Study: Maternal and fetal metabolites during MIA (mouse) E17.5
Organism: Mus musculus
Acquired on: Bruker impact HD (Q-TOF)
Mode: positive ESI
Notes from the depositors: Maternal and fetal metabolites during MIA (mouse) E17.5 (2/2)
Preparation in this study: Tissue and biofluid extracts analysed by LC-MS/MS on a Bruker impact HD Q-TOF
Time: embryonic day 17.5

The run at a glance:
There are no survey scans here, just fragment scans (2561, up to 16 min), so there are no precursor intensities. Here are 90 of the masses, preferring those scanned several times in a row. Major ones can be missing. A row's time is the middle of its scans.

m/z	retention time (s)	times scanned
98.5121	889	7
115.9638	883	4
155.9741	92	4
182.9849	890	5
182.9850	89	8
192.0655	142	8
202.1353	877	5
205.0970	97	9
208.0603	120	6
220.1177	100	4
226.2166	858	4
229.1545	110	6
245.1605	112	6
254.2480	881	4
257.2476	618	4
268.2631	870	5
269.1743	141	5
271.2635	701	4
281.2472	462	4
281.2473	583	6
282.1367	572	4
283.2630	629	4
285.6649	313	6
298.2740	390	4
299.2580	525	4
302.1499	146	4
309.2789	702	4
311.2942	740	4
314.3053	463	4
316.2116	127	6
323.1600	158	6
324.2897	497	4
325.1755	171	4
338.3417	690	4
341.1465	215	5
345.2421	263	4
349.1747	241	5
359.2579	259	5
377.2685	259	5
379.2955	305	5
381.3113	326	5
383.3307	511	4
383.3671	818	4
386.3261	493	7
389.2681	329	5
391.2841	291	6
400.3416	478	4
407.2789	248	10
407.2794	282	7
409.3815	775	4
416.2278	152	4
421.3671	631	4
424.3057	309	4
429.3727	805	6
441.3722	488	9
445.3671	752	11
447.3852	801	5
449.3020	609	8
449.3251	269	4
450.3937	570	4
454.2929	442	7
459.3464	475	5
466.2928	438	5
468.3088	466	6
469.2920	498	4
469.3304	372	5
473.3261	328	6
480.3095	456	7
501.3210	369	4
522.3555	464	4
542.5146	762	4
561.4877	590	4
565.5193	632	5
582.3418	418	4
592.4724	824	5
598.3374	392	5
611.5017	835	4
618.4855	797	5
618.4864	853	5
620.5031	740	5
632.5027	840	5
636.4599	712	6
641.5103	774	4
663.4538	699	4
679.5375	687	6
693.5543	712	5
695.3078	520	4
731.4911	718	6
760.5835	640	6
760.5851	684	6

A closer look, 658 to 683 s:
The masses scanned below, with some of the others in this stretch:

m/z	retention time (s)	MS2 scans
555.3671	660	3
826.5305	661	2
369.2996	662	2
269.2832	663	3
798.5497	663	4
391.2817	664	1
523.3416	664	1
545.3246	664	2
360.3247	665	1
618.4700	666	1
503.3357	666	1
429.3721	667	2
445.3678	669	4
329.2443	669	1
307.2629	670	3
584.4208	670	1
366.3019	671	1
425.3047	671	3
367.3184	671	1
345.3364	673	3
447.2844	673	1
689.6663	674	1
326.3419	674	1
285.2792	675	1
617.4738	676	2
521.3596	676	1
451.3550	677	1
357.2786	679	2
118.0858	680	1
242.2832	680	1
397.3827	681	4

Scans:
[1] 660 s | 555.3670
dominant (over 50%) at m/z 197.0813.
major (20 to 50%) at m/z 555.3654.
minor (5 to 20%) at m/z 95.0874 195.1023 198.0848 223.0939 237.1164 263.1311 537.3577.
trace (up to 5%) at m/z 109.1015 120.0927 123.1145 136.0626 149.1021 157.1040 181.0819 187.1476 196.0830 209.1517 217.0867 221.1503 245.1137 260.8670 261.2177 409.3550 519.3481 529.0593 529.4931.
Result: Tentative composition C34H51O6+. Confidence 0.89.
Peak formulas, by exact mass: 555.3654: C34H51O6+ precursor; 537.3577: C34H49O5+ (loss of H2O); 519.3481: C34H47O4+ (loss of 2 H2O); 197.0813: C10H13O4+; 195.1023: C11H15O3+; 187.1476: C14H19+

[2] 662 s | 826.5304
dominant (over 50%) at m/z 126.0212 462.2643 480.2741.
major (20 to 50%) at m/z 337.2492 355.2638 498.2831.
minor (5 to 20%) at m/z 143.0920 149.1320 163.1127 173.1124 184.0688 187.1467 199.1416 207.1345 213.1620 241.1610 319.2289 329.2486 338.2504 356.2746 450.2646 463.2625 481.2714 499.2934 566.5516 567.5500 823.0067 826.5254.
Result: Fragments with one fitting formula: 149.1320 C11H17+, 143.0920 C5H11N4O+. No confident formula. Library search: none.

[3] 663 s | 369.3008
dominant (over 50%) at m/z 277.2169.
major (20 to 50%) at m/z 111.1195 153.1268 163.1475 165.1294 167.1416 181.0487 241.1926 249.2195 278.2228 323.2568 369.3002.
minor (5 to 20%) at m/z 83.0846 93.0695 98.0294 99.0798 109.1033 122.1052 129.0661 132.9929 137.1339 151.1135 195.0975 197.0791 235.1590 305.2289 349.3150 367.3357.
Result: Tentative composition C22H41O4+. A better scan would help confirm this. Some main peaks are unassigned, so the spectrum may be mixed.

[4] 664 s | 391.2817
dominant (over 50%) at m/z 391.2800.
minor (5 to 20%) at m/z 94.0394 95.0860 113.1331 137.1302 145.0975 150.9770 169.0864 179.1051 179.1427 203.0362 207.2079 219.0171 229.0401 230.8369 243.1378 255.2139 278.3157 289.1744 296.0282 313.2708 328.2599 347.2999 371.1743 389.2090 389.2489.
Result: Tentative composition C22H40NaO4+. Another ion of the same compound would help confirm this.

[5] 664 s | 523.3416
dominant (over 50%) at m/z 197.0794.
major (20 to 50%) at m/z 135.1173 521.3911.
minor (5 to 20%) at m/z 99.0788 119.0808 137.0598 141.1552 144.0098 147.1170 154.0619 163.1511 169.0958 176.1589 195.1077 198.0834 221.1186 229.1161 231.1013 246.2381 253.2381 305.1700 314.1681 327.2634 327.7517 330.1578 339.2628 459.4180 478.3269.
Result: Fragments with one fitting formula: 147.1170 C11H15+, 137.0598 C8H9O2+. No confident formula. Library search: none.

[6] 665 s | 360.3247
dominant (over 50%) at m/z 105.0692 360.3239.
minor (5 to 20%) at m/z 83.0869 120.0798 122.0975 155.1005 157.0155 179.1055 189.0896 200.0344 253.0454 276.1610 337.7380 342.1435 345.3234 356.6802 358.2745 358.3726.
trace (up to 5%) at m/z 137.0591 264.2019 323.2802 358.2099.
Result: Composition C24H42NO+; not identified further. A better scan would help confirm this.

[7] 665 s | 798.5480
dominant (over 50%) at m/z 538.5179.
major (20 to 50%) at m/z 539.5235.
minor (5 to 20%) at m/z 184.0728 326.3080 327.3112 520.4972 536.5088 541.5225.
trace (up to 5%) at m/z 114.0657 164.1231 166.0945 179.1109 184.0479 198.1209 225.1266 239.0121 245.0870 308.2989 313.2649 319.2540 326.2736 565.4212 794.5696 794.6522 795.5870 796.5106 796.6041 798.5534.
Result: Probably PI-Cer 34:0;O3, C40H80NO12P, as [M+H]+. Confidence 0.75.
Peak formulas, by exact mass: 798.5534: C40H81NO12P+ precursor; 538.5179: C34H68NO3+; 245.0870: C7H17O9+; 225.1266: C16H17O+; 184.0728: C5H15NO4P+

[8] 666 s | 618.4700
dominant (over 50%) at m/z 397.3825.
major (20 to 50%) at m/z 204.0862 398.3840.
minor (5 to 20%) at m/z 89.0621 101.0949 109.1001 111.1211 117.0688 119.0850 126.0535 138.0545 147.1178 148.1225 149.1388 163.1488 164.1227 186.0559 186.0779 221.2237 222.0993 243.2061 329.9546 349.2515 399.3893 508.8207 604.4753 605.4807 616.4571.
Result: Tentative composition C37H64NO6+. A better scan would help confirm this. Confidence 0.82.
Peak formulas, by exact mass: 397.3825: C29H49+; 204.0862: C8H14NO5+; 163.1488: C12H19+; 138.0545: C7H8NO2+; 119.0850: C9H11+; 117.0688: C9H9+; 109.1001: C8H13+

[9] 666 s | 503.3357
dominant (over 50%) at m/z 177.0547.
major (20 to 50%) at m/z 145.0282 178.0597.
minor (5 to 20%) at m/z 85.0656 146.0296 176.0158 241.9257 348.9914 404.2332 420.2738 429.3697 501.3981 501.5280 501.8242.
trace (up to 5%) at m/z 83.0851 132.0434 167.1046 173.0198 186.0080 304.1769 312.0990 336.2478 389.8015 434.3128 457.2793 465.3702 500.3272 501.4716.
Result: Likely formula C30H46O6 ([M+H]+, ion C30H47O6+). Confidence 0.80.
Peak formulas, by exact mass: 177.0547: C10H9O3+; 145.0282: C9H5O2+; 85.0656: C5H9O+; 83.0851: C6H11+

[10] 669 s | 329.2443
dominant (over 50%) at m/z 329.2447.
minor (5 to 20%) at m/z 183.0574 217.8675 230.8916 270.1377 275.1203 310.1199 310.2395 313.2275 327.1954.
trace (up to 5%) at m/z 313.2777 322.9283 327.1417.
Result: Composition C20H34NaO2+; not identified further. Another ion of the same compound would help confirm this.

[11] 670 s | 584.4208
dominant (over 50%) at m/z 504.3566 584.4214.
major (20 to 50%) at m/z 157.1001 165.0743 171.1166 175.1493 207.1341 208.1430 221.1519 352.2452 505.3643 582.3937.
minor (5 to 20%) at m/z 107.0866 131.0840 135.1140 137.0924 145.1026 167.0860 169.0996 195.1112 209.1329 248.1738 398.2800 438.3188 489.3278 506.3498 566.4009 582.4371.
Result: Fragments with one fitting formula: 171.1166 C13H15+. No confident formula. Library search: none.

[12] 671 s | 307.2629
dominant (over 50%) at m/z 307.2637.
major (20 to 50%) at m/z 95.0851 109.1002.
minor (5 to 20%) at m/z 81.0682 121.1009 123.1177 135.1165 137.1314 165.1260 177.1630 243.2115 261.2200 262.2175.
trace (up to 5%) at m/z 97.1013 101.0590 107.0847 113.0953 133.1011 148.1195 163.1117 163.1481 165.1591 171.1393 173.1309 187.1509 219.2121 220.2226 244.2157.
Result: A weak lead: FA 18:3 ethyl ester, C20H34O2, [M+H]+. Confidence 0.58.
Peak formulas, by exact mass: 307.2637: C20H35O2+ precursor; 177.1630: C13H21+ (loss of C7H14O2); 163.1481: C12H19+ (loss of C8H16O2); 163.1117: C11H15O+ (loss of C9H20O); 137.1314: C10H17+ (loss of C10H18O2); 135.1165: C10H15+ (loss of C10H20O2); 133.1011: C10H13+ (loss of C10H22O2); 121.1009: C9H13+ (loss of C11H22O2); 113.0953: C7H13O+ (loss of C13H22O); 109.1002: C8H13+ (loss of C12H22O2); 107.0847: C8H11+; 101.0590: C5H9O2+; 97.1013: C7H13+; 95.0851: C7H11+

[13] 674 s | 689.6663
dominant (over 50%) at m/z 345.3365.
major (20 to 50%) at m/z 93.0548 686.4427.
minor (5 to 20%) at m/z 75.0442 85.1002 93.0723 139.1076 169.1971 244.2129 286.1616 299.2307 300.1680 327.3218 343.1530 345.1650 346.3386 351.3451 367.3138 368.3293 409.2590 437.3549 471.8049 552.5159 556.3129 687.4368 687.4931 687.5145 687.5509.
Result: Possibly a dimer of the ion at 345.3365. Fragments with one fitting formula: 93.0548 C3H9O3+, 75.0442 C3H7O2+. No confident formula. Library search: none.

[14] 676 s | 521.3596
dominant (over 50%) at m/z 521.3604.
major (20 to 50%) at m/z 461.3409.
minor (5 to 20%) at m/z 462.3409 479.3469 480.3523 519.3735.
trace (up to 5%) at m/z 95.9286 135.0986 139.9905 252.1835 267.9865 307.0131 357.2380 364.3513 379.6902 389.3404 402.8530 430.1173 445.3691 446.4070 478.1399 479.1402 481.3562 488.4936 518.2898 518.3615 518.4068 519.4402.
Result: Likely formula C32H50O4 ([M+Na]+, ion C32H50NaO4+).

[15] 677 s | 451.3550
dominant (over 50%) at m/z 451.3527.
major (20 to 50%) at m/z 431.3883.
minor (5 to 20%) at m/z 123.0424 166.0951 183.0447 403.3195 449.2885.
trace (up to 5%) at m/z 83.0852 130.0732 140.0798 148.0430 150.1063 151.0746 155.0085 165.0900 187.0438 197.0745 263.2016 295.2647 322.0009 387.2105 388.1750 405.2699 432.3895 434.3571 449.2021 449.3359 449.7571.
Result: Tentative composition C29H48NaO2+. Another ion of the same compound would help confirm this.

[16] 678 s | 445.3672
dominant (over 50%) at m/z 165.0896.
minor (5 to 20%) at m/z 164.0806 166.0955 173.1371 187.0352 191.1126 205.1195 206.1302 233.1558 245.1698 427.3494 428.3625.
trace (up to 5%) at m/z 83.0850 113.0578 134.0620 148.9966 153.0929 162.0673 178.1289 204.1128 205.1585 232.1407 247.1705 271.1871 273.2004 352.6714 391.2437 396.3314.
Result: Likely formula C29H48O3 ([M+H]+, ion C29H49O3+).

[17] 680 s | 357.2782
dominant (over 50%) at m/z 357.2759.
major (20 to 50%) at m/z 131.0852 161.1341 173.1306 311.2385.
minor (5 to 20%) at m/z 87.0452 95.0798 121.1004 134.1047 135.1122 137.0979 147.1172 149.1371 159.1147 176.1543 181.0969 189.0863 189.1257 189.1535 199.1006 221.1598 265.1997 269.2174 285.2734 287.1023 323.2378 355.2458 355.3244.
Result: Fragments with one fitting formula: 147.1172 C11H15+, 135.1122 C5H15N2O2+, 131.0852 C10H11+. No confident formula. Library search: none.

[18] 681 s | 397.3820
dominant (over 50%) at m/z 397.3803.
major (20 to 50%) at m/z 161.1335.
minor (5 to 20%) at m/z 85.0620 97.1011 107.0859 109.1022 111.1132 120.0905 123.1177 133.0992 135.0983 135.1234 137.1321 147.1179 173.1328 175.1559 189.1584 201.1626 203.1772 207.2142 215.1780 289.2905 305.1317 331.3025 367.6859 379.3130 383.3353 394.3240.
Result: Tentative composition C29H49+.

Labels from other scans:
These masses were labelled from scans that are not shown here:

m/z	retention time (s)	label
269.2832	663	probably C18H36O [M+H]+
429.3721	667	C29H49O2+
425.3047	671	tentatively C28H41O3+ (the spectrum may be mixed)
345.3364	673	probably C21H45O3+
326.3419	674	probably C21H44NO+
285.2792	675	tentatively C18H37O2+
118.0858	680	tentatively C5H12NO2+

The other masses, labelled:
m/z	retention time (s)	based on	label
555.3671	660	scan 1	tentatively C34H51O6+
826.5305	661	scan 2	not assigned
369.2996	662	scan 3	tentatively C22H41O4+ (the spectrum may be mixed)
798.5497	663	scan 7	likely PI-Cer 34:0;O3, C40H80NO12P [M+H]+
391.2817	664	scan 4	tentatively C22H40NaO4+
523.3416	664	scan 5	not assigned
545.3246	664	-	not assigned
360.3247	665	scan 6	probably C24H42NO+
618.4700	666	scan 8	tentatively C37H64NO6+
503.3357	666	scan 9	probably C30H46O6 [M+H]+
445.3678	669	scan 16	probably C29H48O3 [M+H]+
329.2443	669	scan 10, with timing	probably [M+Na]+ of the molecule that gives 307.2629 (tentatively FA 18:3 ethyl ester)
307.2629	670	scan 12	tentatively FA 18:3 ethyl ester, C20H34O2 [M+H]+
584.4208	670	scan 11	not assigned
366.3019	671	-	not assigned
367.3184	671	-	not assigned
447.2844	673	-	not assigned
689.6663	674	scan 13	not assigned
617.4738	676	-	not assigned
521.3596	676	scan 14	probably C32H50O4 [M+Na]+
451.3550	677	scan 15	tentatively C29H48NaO2+
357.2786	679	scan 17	not assigned
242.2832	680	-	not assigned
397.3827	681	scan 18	tentatively C29H49+

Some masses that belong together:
- At 670 s, 2 masses probably come from one molecule, tentatively FA 18:3 ethyl ester (C20H34O2): 307.2629 [M+H]+ and 329.2443 [M+Na]+.